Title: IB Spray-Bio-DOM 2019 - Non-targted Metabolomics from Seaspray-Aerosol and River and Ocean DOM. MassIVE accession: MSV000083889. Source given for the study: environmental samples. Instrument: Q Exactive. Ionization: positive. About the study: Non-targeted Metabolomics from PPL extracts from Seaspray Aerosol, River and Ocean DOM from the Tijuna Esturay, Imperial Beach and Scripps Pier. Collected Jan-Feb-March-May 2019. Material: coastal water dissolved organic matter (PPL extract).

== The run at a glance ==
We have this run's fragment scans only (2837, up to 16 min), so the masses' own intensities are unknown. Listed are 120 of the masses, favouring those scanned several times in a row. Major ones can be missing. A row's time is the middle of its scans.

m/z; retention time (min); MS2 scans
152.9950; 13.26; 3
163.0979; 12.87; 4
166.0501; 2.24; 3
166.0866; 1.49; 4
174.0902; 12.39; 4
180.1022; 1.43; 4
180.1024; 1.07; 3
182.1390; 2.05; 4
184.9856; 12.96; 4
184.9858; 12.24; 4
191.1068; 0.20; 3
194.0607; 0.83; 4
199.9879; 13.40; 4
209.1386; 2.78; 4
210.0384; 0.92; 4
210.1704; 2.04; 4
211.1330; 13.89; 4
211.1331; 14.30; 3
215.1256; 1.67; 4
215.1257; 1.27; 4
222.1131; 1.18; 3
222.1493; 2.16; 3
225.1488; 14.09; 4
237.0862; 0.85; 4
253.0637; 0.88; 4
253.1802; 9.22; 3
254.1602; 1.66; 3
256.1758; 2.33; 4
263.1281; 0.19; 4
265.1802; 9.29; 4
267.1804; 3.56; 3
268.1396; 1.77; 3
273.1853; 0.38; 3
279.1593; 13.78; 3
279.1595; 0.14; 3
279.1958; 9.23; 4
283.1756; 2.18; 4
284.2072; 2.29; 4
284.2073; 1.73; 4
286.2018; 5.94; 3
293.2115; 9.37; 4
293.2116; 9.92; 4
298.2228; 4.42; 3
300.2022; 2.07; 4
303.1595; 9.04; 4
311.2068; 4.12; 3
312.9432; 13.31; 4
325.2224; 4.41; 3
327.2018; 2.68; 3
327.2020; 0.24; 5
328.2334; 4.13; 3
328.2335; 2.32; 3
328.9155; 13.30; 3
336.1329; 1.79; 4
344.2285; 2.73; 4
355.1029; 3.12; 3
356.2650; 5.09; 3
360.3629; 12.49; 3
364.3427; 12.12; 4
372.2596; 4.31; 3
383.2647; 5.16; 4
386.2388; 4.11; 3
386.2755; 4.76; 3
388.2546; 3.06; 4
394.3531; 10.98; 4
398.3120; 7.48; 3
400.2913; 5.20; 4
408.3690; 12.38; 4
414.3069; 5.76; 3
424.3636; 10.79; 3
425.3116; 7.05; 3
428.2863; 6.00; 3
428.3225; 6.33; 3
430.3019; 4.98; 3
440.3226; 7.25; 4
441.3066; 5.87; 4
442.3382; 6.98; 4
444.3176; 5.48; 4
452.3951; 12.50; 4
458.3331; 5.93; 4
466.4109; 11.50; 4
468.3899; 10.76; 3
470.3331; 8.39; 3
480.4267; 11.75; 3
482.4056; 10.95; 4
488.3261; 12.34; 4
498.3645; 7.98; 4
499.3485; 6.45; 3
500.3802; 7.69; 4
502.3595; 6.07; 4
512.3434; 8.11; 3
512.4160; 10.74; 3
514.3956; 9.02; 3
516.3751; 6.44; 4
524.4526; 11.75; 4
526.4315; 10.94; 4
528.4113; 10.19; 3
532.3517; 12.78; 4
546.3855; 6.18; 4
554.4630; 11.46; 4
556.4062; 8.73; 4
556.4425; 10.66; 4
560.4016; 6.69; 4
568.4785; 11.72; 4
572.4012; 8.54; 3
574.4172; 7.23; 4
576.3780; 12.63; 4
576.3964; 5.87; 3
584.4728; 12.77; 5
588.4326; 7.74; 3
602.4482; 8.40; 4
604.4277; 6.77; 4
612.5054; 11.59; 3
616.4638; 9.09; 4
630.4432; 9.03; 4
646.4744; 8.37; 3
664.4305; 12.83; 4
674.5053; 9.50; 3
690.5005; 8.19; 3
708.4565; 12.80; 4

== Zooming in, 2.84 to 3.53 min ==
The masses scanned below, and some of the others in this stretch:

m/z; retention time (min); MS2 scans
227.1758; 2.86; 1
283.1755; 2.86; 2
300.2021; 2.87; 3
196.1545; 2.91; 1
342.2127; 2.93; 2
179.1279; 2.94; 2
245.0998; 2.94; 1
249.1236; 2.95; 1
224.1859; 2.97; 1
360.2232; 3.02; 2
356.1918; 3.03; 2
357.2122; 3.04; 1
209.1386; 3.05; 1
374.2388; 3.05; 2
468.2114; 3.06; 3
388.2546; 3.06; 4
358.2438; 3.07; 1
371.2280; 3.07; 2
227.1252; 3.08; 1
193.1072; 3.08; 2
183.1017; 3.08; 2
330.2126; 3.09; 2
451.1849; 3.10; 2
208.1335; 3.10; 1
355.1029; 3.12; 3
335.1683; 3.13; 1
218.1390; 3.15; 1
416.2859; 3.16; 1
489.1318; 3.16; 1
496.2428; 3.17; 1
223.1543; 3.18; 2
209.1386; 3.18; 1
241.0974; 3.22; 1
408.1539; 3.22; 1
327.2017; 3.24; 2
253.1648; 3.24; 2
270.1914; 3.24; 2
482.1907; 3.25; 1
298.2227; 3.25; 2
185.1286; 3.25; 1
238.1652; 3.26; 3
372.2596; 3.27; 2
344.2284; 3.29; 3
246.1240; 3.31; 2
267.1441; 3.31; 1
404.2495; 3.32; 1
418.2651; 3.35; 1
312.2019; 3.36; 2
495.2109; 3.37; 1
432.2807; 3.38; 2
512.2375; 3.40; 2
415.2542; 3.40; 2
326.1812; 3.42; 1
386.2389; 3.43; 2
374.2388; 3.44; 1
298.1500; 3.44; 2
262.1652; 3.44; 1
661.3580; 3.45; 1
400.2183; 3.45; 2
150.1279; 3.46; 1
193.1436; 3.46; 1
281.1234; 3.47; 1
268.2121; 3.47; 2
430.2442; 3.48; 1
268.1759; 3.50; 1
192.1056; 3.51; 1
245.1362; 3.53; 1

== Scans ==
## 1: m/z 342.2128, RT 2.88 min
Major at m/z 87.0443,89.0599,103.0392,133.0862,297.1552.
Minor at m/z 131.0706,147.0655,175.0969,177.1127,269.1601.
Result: Tentatively CCOC(=O)COCCOCCOCCOCCOCCO or a related isomer (C14H28O8, [M+NH4]+).
Assigned peaks: 87.0443 = C4H7O2+ | 89.0599 = C4H9O2+ | 103.0392 = C4H7O3+ | 131.0706 = C6H11O3+ | 147.0655 = C6H11O4+ | 175.0969 = C8H15O4+ | 177.1127 = C8H17O4+ | 269.1601 = C11H25O7+ loss of C3H7NO | 297.1552 = C12H25O8+ loss of C2H7N
Chance of each structure for C14H28O8 [M+NH4]+: CCOC(=O)COCCOCCOCCOCCOCCO 0.42 | none of these 0.58

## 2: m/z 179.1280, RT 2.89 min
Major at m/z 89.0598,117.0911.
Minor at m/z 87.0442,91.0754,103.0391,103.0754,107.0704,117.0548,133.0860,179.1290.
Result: Ion formula C8H19O4+; adduct and structure open. Class: Organooxygen compounds.
Assigned peaks: 89.0598 = C4H9O2+ loss of C4H10O2 | 103.0754 = C5H11O2+ loss of C3H8O2 | 117.0911 = C6H13O2+ loss of C2H6O2 | 179.1290 = precursor

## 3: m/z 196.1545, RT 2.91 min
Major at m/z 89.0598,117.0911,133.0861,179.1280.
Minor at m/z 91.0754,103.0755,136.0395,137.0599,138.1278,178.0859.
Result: [M+NH4]+ of C8H18O4, probably 2-[2-(2-Ethoxyethoxy)ethoxy]ethanol, CCOCCOCCOCCO. Class: Organooxygen compounds.
Assigned peaks: 89.0598 = C4H9O2+ | 91.0754 = C4H11O2+ | 103.0755 = C5H11O2+ (piece *COCCOCC) | 117.0911 = C6H13O2+ (piece *CCOCCOCC) | 179.1280 = C8H19O4+ loss of NH3
Chance of each structure for C8H18O4 [M+NH4]+: 2-[2-(2-Ethoxyethoxy)ethoxy]ethanol, CCOCCOCCOCCO 0.74 | none of these 0.26

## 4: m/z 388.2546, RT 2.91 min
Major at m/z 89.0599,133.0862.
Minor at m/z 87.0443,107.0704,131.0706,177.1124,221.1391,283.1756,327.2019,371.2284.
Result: Tentatively Octaethylene glycol, OCCOCCOCCOCCOCCOCCOCCOCCO (C16H34O9, [M+NH4]+). Class: Organooxygen compounds.
Assigned peaks: 87.0443 = C4H7O2+ | 89.0599 = C4H9O2+ | 177.1124 = C8H17O4+ | 371.2284 = C16H35O9+ loss of NH3
Chance of each structure for C16H34O9 [M+NH4]+: Octaethylene glycol, OCCOCCOCCOCCOCCOCCOCCOCCO 0.59 | none of these 0.41

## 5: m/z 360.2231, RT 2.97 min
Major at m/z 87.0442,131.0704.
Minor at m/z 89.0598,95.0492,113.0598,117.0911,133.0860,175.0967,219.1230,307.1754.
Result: Tentative composition C14H34NO9+. Another ion of the same compound would help confirm this.
Assigned peaks: 87.0442 = C4H7O2+ | 89.0598 = C4H9O2+ | 113.0598 = C6H9O2+ | 131.0704 = C6H11O3+ | 175.0967 = C8H15O4+ | 307.1754 = C14H27O7+ loss of 2 H2O + NH3

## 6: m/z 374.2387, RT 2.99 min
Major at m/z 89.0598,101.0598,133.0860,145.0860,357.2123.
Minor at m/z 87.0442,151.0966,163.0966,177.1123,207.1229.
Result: Tentatively 1,3-bis[2-[2-(2-hydroxyethoxy)ethoxy]ethoxy]propan-2-ol, OCCOCCOCCOCC(O)COCCOCCOCCO or a related isomer (C15H32O9, [M+NH4]+). Class: Glycerolipids.
Assigned peaks: 87.0442 = C4H7O2+ | 89.0598 = C4H9O2+ | 101.0598 = C5H9O2+ | 145.0860 = C7H13O3+ | 151.0966 = C6H15O4+ | 163.0966 = C7H15O4+ | 177.1123 = C8H17O4+ | 357.2123 = C15H33O9+ loss of NH3
Chance of each structure for C15H32O9 [M+NH4]+: 1,3-bis[2-[2-(2-hydroxyethoxy)ethoxy]ethoxy]propan-2-ol, OCCOCCOCCOCC(O)COCCOCCOCCO 0.32 | OCCOCCOCC(COCCOCCO)OCCOCCO 0.07 | OCCOCCOCCOCCOCCOCCOCC(O)CO 0.04 | none of these 0.57

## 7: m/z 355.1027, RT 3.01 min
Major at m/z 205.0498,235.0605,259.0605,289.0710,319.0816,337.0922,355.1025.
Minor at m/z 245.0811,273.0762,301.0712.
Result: Tentatively Biflorin, Cc1cc(=O)c2c(O)c(C3OC(CO)C(O)C(O)C3O)c(O)cc2o1 or a related isomer (C16H18O9, [M+H]+).
Assigned peaks: 205.0498 = C11H9O4+ | 235.0605 = C12H11O5+ | 245.0811 = C14H13O4+ | 259.0605 = C14H11O5+ | 273.0762 = C15H13O5+ | 289.0710 = C15H13O6+ | 301.0712 = C16H13O6+ loss of 3 H2O | 319.0816 = C16H15O7+ loss of 2 H2O | 337.0922 = C16H17O8+ loss of H2O | 355.1025 = precursor
Chance of each structure for C16H18O9 [M+H]+: Biflorin, Cc1cc(=O)c2c(O)c(C3OC(CO)C(O)C(O)C3O)c(O)cc2o1 0.37 | Isobiflorin, Cc1cc(=O)c2c(O)cc(O)c(C3OC(CO)C(O)C(O)C3O)c2o1 0.21 | none of these 0.42

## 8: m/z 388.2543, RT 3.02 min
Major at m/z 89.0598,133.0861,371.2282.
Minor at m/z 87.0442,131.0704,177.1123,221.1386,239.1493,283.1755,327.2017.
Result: Tentatively Octaethylene glycol, OCCOCCOCCOCCOCCOCCOCCOCCO (C16H34O9, [M+NH4]+). Class: Organooxygen compounds.
Assigned peaks: 87.0442 = C4H7O2+ | 89.0598 = C4H9O2+ | 131.0704 = C6H11O3+ | 177.1123 = C8H17O4+ | 371.2282 = C16H35O9+ loss of NH3
Chance of each structure for C16H34O9 [M+NH4]+: Octaethylene glycol, OCCOCCOCCOCCOCCOCCOCCOCCO 0.59 | none of these 0.41

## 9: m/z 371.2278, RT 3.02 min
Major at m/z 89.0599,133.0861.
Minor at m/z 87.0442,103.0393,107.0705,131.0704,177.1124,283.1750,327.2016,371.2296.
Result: Comes out with scan 4, and the two masses fit one molecule, C16H34O9, as [M+NH4]+ there and [M+H]+ here. So this ion is probably C16H35O9+.
Assigned peaks: 87.0442 = C4H7O2+ | 89.0599 = C4H9O2+ | 177.1124 = C8H17O4+ | 371.2296 = precursor

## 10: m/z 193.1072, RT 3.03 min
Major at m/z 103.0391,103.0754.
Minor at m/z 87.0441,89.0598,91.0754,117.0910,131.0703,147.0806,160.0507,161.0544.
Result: C8H17O5+; most likely C8H16O5 as [M+H]+. No structure assigned.
Assigned peaks: 103.0391 = C4H7O3+ loss of C4H10O2 | 103.0754 = C5H11O2+ loss of C3H6O3 | 131.0703 = C6H11O3+ loss of C2H6O2

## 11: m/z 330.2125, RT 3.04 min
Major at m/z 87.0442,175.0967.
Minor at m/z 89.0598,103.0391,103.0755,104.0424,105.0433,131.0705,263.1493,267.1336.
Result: Tentative composition C13H32NO8+. Another ion of the same compound would help confirm this.
Assigned peaks: 87.0442 = C4H7O2+ | 89.0598 = C4H9O2+ | 103.0391 = C4H7O3+ | 103.0755 = C5H11O2+ | 131.0705 = C6H11O3+ | 175.0967 = C8H15O4+ | 263.1493 = C12H23O6+

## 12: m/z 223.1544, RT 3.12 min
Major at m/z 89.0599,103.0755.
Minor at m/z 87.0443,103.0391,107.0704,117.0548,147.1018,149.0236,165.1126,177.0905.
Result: C10H23O5+; most likely C10H22O5 as [M+H]+. No structure assigned. Class: Organooxygen compounds.
Assigned peaks: 87.0443 = C4H7O2+ | 89.0599 = C4H9O2+ | 103.0391 = C4H7O3+ | 103.0755 = C5H11O2+ | 107.0704 = C4H11O3+ | 117.0548 = C5H9O3+ | 147.1018 = C7H15O3+ loss of C3H8O2 | 165.1126 = C7H17O4+ loss of C3H6O
Chance of each structure for C10H22O5 [M+H]+: CC(O)COC(C)COCCOCCO (in silico) 0.16 | 2-[2-[2-(2-hydroxyethoxy)ethoxy]propoxy]propan-1-ol, CC(CO)OCC(C)OCCOCCO 0.08 | CC(CO)OC(C)COCCOCCO (in silico) 0.03 | none of these 0.73

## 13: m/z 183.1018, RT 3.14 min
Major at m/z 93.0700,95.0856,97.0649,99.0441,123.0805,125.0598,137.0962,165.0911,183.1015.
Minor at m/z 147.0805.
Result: Ion formula C10H15O3+; adduct and structure open.
Assigned peaks: 93.0700 = C7H9+ loss of C3H6O3 | 95.0856 = C7H11+ loss of C3H4O3 | 97.0649 = C6H9O+ loss of C4H6O2 | 99.0441 = C5H7O2+ loss of C5H8O | 123.0805 = C8H11O+ loss of C2H4O2 | 125.0598 = C7H9O2+ loss of C3H6O | 137.0962 = C9H13O+ loss of CH2O2 | 147.0805 = C10H11O+ loss of 2 H2O | 165.0911 = C10H13O2+ loss of H2O | 183.1015 = precursor

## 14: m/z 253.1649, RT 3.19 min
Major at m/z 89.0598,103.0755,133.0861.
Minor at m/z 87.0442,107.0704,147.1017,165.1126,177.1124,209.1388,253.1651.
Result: Ion formula C11H25O6+; adduct and structure open. Class: Organooxygen compounds.
Assigned peaks: 89.0598 = C4H9O2+ | 103.0755 = C5H11O2+ | 147.1017 = C7H15O3+ | 177.1124 = C8H17O4+ loss of C3H8O2 | 253.1651 = precursor

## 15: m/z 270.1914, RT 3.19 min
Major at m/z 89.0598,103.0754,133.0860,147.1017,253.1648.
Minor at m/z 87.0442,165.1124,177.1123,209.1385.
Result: 2,5,8,11,14-Pentaoxahexadecan-16-ol, COCCOCCOCCOCCOCCO; C11H24O6, [M+NH4]+. No standard was run. Class: Organooxygen compounds.
Assigned peaks: 89.0598 = C4H9O2+ | 103.0754 = C5H11O2+ (piece *CCOCCOC) | 147.1017 = C7H15O3+ (piece *CCOCCOCCOC) | 177.1123 = C8H17O4+ | 253.1648 = C11H25O6+ loss of NH3
Chance of each structure for C11H24O6 [M+NH4]+: 2,5,8,11,14-Pentaoxahexadecan-16-ol, COCCOCCOCCOCCOCCO 0.95 | none of these 0.05

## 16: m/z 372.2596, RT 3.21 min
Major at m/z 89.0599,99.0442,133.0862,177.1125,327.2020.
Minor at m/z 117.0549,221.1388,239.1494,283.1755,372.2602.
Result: C16H38NO8+; most likely C16H34O8 as [M+NH4]+. No structure assigned. Class: Organooxygen compounds.
Assigned peaks: 89.0599 = C4H9O2+ | 99.0442 = C5H7O2+ | 177.1125 = C8H17O4+ | 239.1494 = C10H23O6+ | 283.1755 = C12H27O7+ loss of C4H11NO | 327.2020 = C14H31O8+ loss of C2H7N | 372.2602 = precursor
Chance of each structure for C16H34O8 [M+NH4]+: CCOCCOCCOCCOCCOCCOCCOCCO 0.20 | none of these 0.80

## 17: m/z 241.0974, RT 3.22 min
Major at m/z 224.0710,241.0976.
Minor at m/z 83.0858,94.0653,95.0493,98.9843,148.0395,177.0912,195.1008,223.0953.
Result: C14H13N2O2+; most likely C14H12N2O2 as [M+H]+. No structure assigned.
Assigned peaks: 94.0653 = C6H8N+ | 95.0493 = C6H7O+ | 148.0395 = C8H6NO2+ loss of C6H7N | 224.0710 = C14H10NO2+ loss of NH3 | 241.0976 = precursor

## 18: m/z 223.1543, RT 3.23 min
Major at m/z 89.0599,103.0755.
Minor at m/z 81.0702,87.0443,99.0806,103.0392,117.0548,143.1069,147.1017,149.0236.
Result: C10H23O5+; most likely C10H22O5 as [M+H]+. No structure assigned. Class: Organooxygen compounds.
Assigned peaks: 81.0702 = C6H9+ | 87.0443 = C4H7O2+ | 89.0599 = C4H9O2+ | 99.0806 = C6H11O+ | 103.0392 = C4H7O3+ | 103.0755 = C5H11O2+ | 117.0548 = C5H9O3+ | 143.1069 = C8H15O2+ | 147.1017 = C7H15O3+ loss of C3H8O2
Chance of each structure for C10H22O5 [M+H]+: CC(O)COC(C)COCCOCCO (in silico) 0.16 | 2-[2-[2-(2-hydroxyethoxy)ethoxy]propoxy]propan-1-ol, CC(CO)OCC(C)OCCOCCO 0.08 | CC(CO)OC(C)COCCOCCO (in silico) 0.03 | none of these 0.73

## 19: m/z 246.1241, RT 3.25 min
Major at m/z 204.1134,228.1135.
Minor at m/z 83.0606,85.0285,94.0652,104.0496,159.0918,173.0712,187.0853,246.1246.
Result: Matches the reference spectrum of 4-Acetamidoantipyrine. Formula C13H15N3O2, ion [M+H]+, structure n1(-c2ccccc2)c(=O)c(NC(C)=O)c(C)n1C. Class: Azoles.
Assigned peaks: 83.0606 = C4H7N2+ | 94.0652 = C6H8N+ | 104.0496 = C7H6N+ | 159.0918 = C10H11N2+ loss of C3H5NO2 | 173.0712 = C10H9N2O+ loss of C3H7NO | 204.1134 = C11H14N3O+ loss of C2H2O | 228.1135 = C13H14N3O+ loss of H2O | 246.1246 = precursor

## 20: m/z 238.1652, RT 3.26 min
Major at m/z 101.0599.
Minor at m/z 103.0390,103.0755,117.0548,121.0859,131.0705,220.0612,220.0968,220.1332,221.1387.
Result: C10H24NO5+; most likely C10H20O5 as [M+NH4]+. No structure assigned.
Assigned peaks: 101.0599 = C5H9O2+ | 103.0755 = C5H11O2+ | 221.1387 = C10H21O5+ loss of NH3
Chance of each structure for C10H20O5 [M+NH4]+: ethyl 3-[2-(2-methoxyethoxy)ethoxy]propanoate, CCOC(=O)CCOCCOCCOC 0.06 | 1-[2-[2-(2-methoxyethoxy)ethoxy]ethoxy]propan-2-one, COCCOCCOCCOCC(C)=O (in silico) 0.04 | none of these 0.90

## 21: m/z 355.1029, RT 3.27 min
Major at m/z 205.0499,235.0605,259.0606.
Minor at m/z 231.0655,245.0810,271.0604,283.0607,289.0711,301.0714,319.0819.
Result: Ion formula C16H19O9+; adduct and structure open. Class: Organooxygen compounds.
Assigned peaks: 205.0499 = C11H9O4+ | 231.0655 = C13H11O4+ | 235.0605 = C12H11O5+ | 245.0810 = C14H13O4+ | 259.0606 = C14H11O5+ | 271.0604 = C15H11O5+ | 283.0607 = C16H11O5+ | 289.0711 = C15H13O6+ | 301.0714 = C16H13O6+ loss of 3 H2O | 319.0819 = C16H15O7+ loss of 2 H2O

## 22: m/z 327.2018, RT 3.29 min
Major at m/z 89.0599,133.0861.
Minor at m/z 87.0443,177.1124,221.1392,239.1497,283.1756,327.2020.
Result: Ion formula C14H31O8+; adduct and structure open. Class: Organooxygen compounds.
Assigned peaks: 89.0599 = C4H9O2+ | 177.1124 = C8H17O4+ | 327.2020 = precursor

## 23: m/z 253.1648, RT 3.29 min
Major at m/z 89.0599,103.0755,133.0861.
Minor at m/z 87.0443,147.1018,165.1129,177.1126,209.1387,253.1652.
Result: Comes out with scan 15, and the two masses fit one molecule, C11H24O6, as [M+NH4]+ there and [M+H]+ here. The ion is then C11H25O6+.
Assigned peaks: 89.0599 = C4H9O2+ | 103.0755 = C5H11O2+ | 147.1018 = C7H15O3+ | 177.1126 = C8H17O4+ loss of C3H8O2 | 253.1652 = precursor

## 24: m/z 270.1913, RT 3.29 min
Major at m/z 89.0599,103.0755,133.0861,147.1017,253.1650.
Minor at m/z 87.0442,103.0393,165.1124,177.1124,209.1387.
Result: 2,5,8,11,14-Pentaoxahexadecan-16-ol, COCCOCCOCCOCCOCCO; C11H24O6, [M+NH4]+. No standard was run. Class: Organooxygen compounds.
Assigned peaks: 89.0599 = C4H9O2+ | 103.0755 = C5H11O2+ (piece *CCOCCOC) | 147.1017 = C7H15O3+ (piece *CCOCCOCCOC) | 177.1124 = C8H17O4+ | 253.1650 = C11H25O6+ loss of NH3
Chance of each structure for C11H24O6 [M+NH4]+: 2,5,8,11,14-Pentaoxahexadecan-16-ol, COCCOCCOCCOCCOCCO 0.95 | none of these 0.05

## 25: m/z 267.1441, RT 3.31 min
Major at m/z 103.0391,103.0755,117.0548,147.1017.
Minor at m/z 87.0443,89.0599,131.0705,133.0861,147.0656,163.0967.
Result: C11H23O7+; most likely C11H22O7 as [M+H]+. No structure assigned. Class: Carboxylic acids and derivatives.
Assigned peaks: 87.0443 = C4H7O2+ | 89.0599 = C4H9O2+ | 103.0391 = C4H7O3+ | 103.0755 = C5H11O2+ | 117.0548 = C5H9O3+ | 147.1017 = C7H15O3+

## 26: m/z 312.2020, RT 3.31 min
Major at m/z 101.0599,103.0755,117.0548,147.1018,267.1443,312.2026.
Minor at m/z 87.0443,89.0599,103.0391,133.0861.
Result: C13H30NO7+; most likely C13H26O7 as [M+NH4]+. No structure assigned.
Assigned peaks: 87.0443 = C4H7O2+ | 89.0599 = C4H9O2+ | 101.0599 = C5H9O2+ | 103.0391 = C4H7O3+ | 103.0755 = C5H11O2+ | 117.0548 = C5H9O3+ | 147.1018 = C7H15O3+ | 267.1443 = C11H23O7+ loss of C2H7N | 312.2026 = precursor
Chance of each structure for C13H26O7 [M+NH4]+: COCCOCCOCCOCCOCCC(=O)OC 0.26 | none of these 0.74

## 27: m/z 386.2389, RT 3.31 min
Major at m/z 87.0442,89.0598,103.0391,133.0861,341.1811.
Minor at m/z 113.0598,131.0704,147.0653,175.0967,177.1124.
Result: C16H36NO9+; most likely C16H32O9 as [M+NH4]+. No structure assigned.
Assigned peaks: 87.0442 = C4H7O2+ | 89.0598 = C4H9O2+ | 103.0391 = C4H7O3+ | 113.0598 = C6H9O2+ | 131.0704 = C6H11O3+ | 147.0653 = C6H11O4+ | 175.0967 = C8H15O4+ | 177.1124 = C8H17O4+ | 341.1811 = C14H29O9+ loss of C2H7N
Chance of each structure for C16H32O9 [M+NH4]+: CCOC(=O)COCCOCCOCCOCCOCCOCCO 0.16 | none of these 0.84

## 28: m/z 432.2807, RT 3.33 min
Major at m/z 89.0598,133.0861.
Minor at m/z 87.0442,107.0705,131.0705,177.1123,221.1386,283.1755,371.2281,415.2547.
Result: [M+NH4]+ of C18H38O10, probably Nonaethylene glycol, OCCOCCOCCOCCOCCOCCOCCOCCOCCO. Class: Organooxygen compounds.
Assigned peaks: 87.0442 = C4H7O2+ | 89.0598 = C4H9O2+ (piece *CCOCCO) | 177.1123 = C8H17O4+ (piece *CCOCCOCCOCCO) | 415.2547 = C18H39O10+ loss of NH3
Chance of each structure for C18H38O10 [M+NH4]+: Nonaethylene glycol, OCCOCCOCCOCCOCCOCCOCCOCCOCCO 0.72 | none of these 0.28

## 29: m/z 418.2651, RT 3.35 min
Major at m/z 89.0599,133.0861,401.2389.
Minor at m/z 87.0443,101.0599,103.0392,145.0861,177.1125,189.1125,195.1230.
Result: C17H40NO10+; most likely C17H36O10 as [M+NH4]+. No structure assigned. Class: Glycerolipids.
Assigned peaks: 87.0443 = C4H7O2+ | 89.0599 = C4H9O2+ | 101.0599 = C5H9O2+ | 103.0392 = C4H7O3+ | 145.0861 = C7H13O3+ | 177.1125 = C8H17O4+ | 189.1125 = C9H17O4+ | 195.1230 = C8H19O5+ | 401.2389 = C17H37O10+ loss of NH3
Chance of each structure for C17H36O10 [M+NH4]+: OCCOCCOCCOCCOCCOCC(O)COCCOCCO (in silico) 0.08 | OCCOCCOCCOCCOCC(O)COCCOCCOCCO (in silico) 0.07 | none of these 0.85

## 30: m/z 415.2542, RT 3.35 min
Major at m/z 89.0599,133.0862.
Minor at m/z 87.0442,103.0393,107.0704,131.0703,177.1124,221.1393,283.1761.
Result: Elutes with scan 28, and together they fit one molecule, C18H38O10, as [M+NH4]+ there and [M+H]+ here. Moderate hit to Nonaethylene glycol, OCCOCCOCCOCCOCCOCCOCCOCCOCCO; C18H38O10 as [M+H]+. The formula is firmer than the structure. (Organic oxygen compounds / Organooxygen compounds).
Assigned peaks: 87.0442 = C4H7O2+ | 89.0599 = C4H9O2+ | 107.0704 = C4H11O3+ | 131.0703 = C6H11O3+ | 177.1124 = C8H17O4+ | 221.1393 = C10H21O5+ | 283.1761 = C12H27O7+

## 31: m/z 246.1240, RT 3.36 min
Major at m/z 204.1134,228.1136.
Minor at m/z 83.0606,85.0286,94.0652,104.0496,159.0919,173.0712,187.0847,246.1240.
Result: Putatively 4-Acetamidoantipyrine (C13H15N3O2, [M+H]+): CC(=O)Nc1c(C)n(C)n(-c2ccccc2)c1=O. Belongs to Organoheterocyclic compounds > Azoles.
Assigned peaks: 83.0606 = C4H7N2+ | 94.0652 = C6H8N+ | 104.0496 = C7H6N+ | 159.0919 = C10H11N2+ loss of C3H5NO2 | 173.0712 = C10H9N2O+ loss of C3H7NO | 204.1134 = C11H14N3O+ loss of C2H2O | 228.1136 = C13H14N3O+ loss of H2O | 246.1240 = precursor

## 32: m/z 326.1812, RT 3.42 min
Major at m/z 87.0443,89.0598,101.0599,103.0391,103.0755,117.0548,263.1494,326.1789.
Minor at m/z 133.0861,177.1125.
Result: C13H28NO8+; most likely C13H24O8 as [M+NH4]+. No structure assigned. Class: Carboxylic acids and derivatives.
Assigned peaks: 87.0443 = C4H7O2+ | 89.0598 = C4H9O2+ | 101.0599 = C5H9O2+ | 103.0391 = C4H7O3+ | 103.0755 = C5H11O2+ | 117.0548 = C5H9O3+ | 177.1125 = C8H17O4+ | 263.1494 = C12H23O6+ loss of CH5NO2 | 326.1789 = precursor

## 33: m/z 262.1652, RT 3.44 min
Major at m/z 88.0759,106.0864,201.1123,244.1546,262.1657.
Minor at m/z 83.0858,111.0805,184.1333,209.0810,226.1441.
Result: C12H24NO5+; most likely C12H23NO5 as [M+H]+. No structure assigned. Class: Fatty Acyls.
Assigned peaks: 83.0858 = C6H11+ | 88.0759 = C4H10NO+ | 106.0864 = C4H12NO2+ | 111.0805 = C7H11O+ | 184.1333 = C10H18NO2+ loss of C2H6O3 | 201.1123 = C10H17O4+ loss of C2H7NO | 226.1441 = C12H20NO3+ loss of 2 H2O | 244.1546 = C12H22NO4+ loss of H2O | 262.1657 = precursor
Chance of each structure for C12H23NO5 [M+H]+: O=C(O)CCCCCCC(=O)OCCNCCO (in silico) 0.13 | O=C(O)CCCCCCC(=O)N(CCO)CCO (in silico) 0.06 | none of these 0.81

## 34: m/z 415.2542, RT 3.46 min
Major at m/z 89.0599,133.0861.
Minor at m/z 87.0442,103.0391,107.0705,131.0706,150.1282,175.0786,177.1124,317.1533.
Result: Elutes with scan 28, and the two masses fit one molecule, C18H38O10, as [M+NH4]+ there and [M+H]+ here. Formula C18H38O10, ion [M+H]+. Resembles Nonaethylene glycol (OCCOCCOCCOCCOCCOCCOCCOCCOCCO) but not peak for peak; possibly an isomer. Compound class: Organooxygen compounds.
Assigned peaks: 87.0442 = C4H7O2+ | 89.0599 = C4H9O2+ | 107.0705 = C4H11O3+ | 131.0706 = C6H11O3+ | 177.1124 = C8H17O4+

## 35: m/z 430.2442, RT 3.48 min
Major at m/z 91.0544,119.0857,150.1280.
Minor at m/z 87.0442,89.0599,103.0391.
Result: The ion is best explained as C21H36NO8+.
Assigned peaks: 91.0544 = C7H7+ | 119.0857 = C9H11+ | 150.1280 = C10H16N+

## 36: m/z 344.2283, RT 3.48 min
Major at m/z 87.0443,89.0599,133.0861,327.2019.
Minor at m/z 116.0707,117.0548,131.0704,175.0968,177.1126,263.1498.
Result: C14H34NO8+; most likely C14H30O8 as [M+NH4]+. No structure assigned. Class: Organooxygen compounds.
Assigned peaks: 87.0443 = C4H7O2+ | 89.0599 = C4H9O2+ | 117.0548 = C5H9O3+ | 131.0704 = C6H11O3+ | 175.0968 = C8H15O4+ | 177.1126 = C8H17O4+ | 263.1498 = C12H23O6+ | 327.2019 = C14H31O8+ loss of NH3
Chance of each structure for C14H30O8 [M+NH4]+: heptaethylene glycol, OCCOCCOCCOCCOCCOCCOCCO 0.18 | COC(COCCOCCOCCOCCOCCO)OC (in silico) 0.10 | none of these 0.72

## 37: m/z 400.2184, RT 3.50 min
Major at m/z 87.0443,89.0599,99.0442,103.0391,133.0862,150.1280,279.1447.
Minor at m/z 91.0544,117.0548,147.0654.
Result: Tentative composition C16H34NO10+.
Assigned peaks: 87.0443 = C4H7O2+ | 89.0599 = C4H9O2+ | 91.0544 = C7H7+ | 99.0442 = C5H7O2+ | 103.0391 = C4H7O3+ | 117.0548 = C5H9O3+ | 147.0654 = C6H11O4+ | 150.1280 = C10H16N+ | 279.1447 = C12H23O7+

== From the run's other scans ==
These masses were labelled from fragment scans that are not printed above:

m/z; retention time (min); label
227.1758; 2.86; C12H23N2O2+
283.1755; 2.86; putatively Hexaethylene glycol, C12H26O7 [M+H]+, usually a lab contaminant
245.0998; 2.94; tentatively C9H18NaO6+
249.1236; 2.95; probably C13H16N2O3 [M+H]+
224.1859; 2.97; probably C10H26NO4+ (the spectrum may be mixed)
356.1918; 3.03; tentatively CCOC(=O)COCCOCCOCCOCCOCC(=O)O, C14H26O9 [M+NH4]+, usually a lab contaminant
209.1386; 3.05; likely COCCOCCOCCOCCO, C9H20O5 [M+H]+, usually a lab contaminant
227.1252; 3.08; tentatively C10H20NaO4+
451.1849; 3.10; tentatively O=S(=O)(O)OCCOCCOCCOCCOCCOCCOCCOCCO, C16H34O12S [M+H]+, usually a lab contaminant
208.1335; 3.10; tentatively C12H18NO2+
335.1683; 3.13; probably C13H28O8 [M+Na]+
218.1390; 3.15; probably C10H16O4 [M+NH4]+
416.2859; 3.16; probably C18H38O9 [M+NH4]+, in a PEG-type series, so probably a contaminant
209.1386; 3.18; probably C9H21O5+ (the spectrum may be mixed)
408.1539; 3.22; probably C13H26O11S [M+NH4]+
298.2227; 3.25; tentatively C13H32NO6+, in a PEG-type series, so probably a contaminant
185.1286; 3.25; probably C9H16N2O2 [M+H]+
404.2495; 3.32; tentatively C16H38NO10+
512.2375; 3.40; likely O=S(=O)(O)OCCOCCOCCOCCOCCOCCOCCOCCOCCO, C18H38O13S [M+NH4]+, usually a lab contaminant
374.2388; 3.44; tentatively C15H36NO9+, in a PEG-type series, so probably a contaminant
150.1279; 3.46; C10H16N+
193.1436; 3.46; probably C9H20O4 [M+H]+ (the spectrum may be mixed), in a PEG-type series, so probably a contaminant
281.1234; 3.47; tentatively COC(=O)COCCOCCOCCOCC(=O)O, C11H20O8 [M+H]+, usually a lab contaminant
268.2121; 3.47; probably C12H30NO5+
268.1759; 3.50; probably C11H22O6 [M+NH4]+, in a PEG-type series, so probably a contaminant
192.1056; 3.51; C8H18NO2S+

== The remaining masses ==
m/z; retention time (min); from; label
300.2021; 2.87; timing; probably [M+NH4]+ of the molecule that gives 283.1755 (putatively Hexaethylene glycol), usually a lab contaminant
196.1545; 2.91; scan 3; likely 2-[2-(2-Ethoxyethoxy)ethoxy]ethanol, C8H18O4 [M+NH4]+, usually a lab contaminant
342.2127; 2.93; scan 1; tentatively CCOC(=O)COCCOCCOCCOCCOCCO or an isomer, C14H28O8 [M+NH4]+, usually a lab contaminant
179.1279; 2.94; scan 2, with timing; probably [M+H]+ of the molecule that gives 196.1545 (likely 2-[2-(2-Ethoxyethoxy)ethoxy]ethanol), usually a lab contaminant
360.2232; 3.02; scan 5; tentatively C14H34NO9+
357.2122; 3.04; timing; probably [M+H]+ of the molecule that gives 374.2388 (C15H32O9), usually a lab contaminant
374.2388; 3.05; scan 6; tentatively 1,3-bis[2-[2-(2-hydroxyethoxy)ethoxy]ethoxy]propan-2-ol or an isomer, C15H32O9 [M+NH4]+, usually a lab contaminant
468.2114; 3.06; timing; probably [M+NH4]+ of the molecule that gives 451.1849 (tentatively O=S(=O)(O)OCCOCCOCCOCCOCCOCCOCCOCCO), usually a lab contaminant
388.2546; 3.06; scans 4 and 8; tentatively Octaethylene glycol, C16H34O9 [M+NH4]+, usually a lab contaminant
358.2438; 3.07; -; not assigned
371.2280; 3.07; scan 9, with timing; probably [M+H]+ of the molecule that gives 388.2546 (tentatively Octaethylene glycol), usually a lab contaminant
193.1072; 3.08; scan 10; probably C8H16O5 [M+H]+
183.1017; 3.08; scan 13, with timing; probably [M+H-H2O]+ of the molecule that gives 218.1390 (C10H16O4)
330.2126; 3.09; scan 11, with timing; probably [M+NH4]+ of the molecule that gives 335.1683 (C13H28O8)
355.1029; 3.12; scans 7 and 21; tentatively Biflorin or an isomer, C16H18O9 [M+H]+
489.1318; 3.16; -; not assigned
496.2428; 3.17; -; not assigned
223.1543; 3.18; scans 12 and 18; probably C10H22O5 [M+H]+
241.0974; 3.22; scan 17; probably C14H12N2O2 [M+H]+
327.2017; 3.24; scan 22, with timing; probably [M+H]+ of the molecule that gives 344.2284 (C14H30O8), in a PEG-type series, so probably a contaminant
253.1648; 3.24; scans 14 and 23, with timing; probably [M+H]+ of the molecule that gives 270.1914 (2,5,8,11,14-Pentaoxahexadecan-16-ol), usually a lab contaminant
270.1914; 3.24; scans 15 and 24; 2,5,8,11,14-Pentaoxahexadecan-16-ol, C11H24O6 [M+NH4]+, usually a lab contaminant
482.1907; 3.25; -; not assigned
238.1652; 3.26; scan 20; probably C10H20O5 [M+NH4]+
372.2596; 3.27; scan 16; probably C16H34O8 [M+NH4]+, in a PEG-type series, so probably a contaminant
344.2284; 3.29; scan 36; probably C14H30O8 [M+NH4]+, in a PEG-type series, so probably a contaminant
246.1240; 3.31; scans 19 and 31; putatively 4-Acetamidoantipyrine, C13H15N3O2 [M+H]+
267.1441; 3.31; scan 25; probably C11H22O7 [M+H]+, in a PEG-type series, so probably a contaminant
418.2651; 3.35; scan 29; probably C17H36O10 [M+NH4]+, in a PEG-type series, so probably a contaminant
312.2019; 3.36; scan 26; probably C13H26O7 [M+NH4]+, in a PEG-type series, so probably a contaminant
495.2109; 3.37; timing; probably [M+H]+ of the molecule that gives 512.2375 (likely O=S(=O)(O)OCCOCCOCCOCCOCCOCCOCCOCCOCCO), usually a lab contaminant
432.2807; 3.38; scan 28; likely Nonaethylene glycol, C18H38O10 [M+NH4]+, usually a lab contaminant
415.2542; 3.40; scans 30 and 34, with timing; probably [M+H]+ of the molecule that gives 432.2807 (likely Nonaethylene glycol), usually a lab contaminant
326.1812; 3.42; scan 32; probably C13H24O8 [M+NH4]+, in a PEG-type series, so probably a contaminant
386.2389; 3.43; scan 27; probably C16H32O9 [M+NH4]+, in a PEG-type series, so probably a contaminant
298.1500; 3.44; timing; probably [M+NH4]+ of the molecule that gives 281.1234 (tentatively COC(=O)COCCOCCOCCOCC(=O)O), usually a lab contaminant
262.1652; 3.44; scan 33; probably C12H23NO5 [M+H]+
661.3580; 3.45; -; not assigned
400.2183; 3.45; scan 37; tentatively C16H34NO10+
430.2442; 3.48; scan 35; C21H36NO8+
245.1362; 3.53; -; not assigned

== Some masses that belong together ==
- At 2.86 min, 2 masses probably come from one molecule, putatively Hexaethylene glycol (C12H26O7), usually a lab contaminant: 283.1755 [M+H]+ and 300.2021 [M+NH4]+.
- At 2.91 min, 2 masses probably come from one molecule, likely 2-[2-(2-Ethoxyethoxy)ethoxy]ethanol (C8H18O4), usually a lab contaminant: 196.1545 [M+NH4]+ and 179.1279 [M+H]+.
- At 3.05 min, 2 masses probably come from one molecule, tentatively 1,3-bis[2-[2-(2-hydroxyethoxy)ethoxy]ethoxy]propan-2-ol or an isomer (C15H32O9), usually a lab contaminant: 374.2388 [M+NH4]+ and 357.2122 [M+H]+.
- At 3.06 min, 2 masses probably come from one molecule, tentatively Octaethylene glycol (C16H34O9), usually a lab contaminant: 388.2546 [M+NH4]+ and 371.2280 [M+H]+.
- At 3.10 min, 2 masses probably come from one molecule, tentatively O=S(=O)(O)OCCOCCOCCOCCOCCOCCOCCOCCO (C16H34O12S), usually a lab contaminant: 451.1849 [M+H]+ and 468.2114 [M+NH4]+.
- At 3.13 min, 2 masses probably come from one molecule, C13H28O8: 335.1683 [M+Na]+ and 330.2126 [M+NH4]+.
- At 3.15 min, 2 masses probably come from one molecule, C10H16O4: 218.1390 [M+NH4]+ and 183.1017 [M+H-H2O]+.
- At 3.24 min, 2 masses probably come from one molecule, 2,5,8,11,14-Pentaoxahexadecan-16-ol (C11H24O6), usually a lab contaminant: 270.1914 [M+NH4]+ and 253.1648 [M+H]+.
- At 3.29 min, 2 masses probably come from one molecule, C14H30O8, in a PEG-type series, so probably a contaminant: 344.2284 [M+NH4]+ and 327.2017 [M+H]+.
- At 3.38 min, 2 masses probably come from one molecule, likely Nonaethylene glycol (C18H38O10), usually a lab contaminant: 432.2807 [M+NH4]+ and 415.2542 [M+H]+.
- At 3.40 min, 2 masses probably come from one molecule, likely O=S(=O)(O)OCCOCCOCCOCCOCCOCCOCCOCCOCCO (C18H38O13S), usually a lab contaminant: 512.2375 [M+NH4]+ and 495.2109 [M+H]+.
- At 3.47 min, 2 masses probably come from one molecule, tentatively COC(=O)COCCOCCOCCOCC(=O)O (C11H20O8), usually a lab contaminant: 281.1234 [M+H]+ and 298.1500 [M+NH4]+.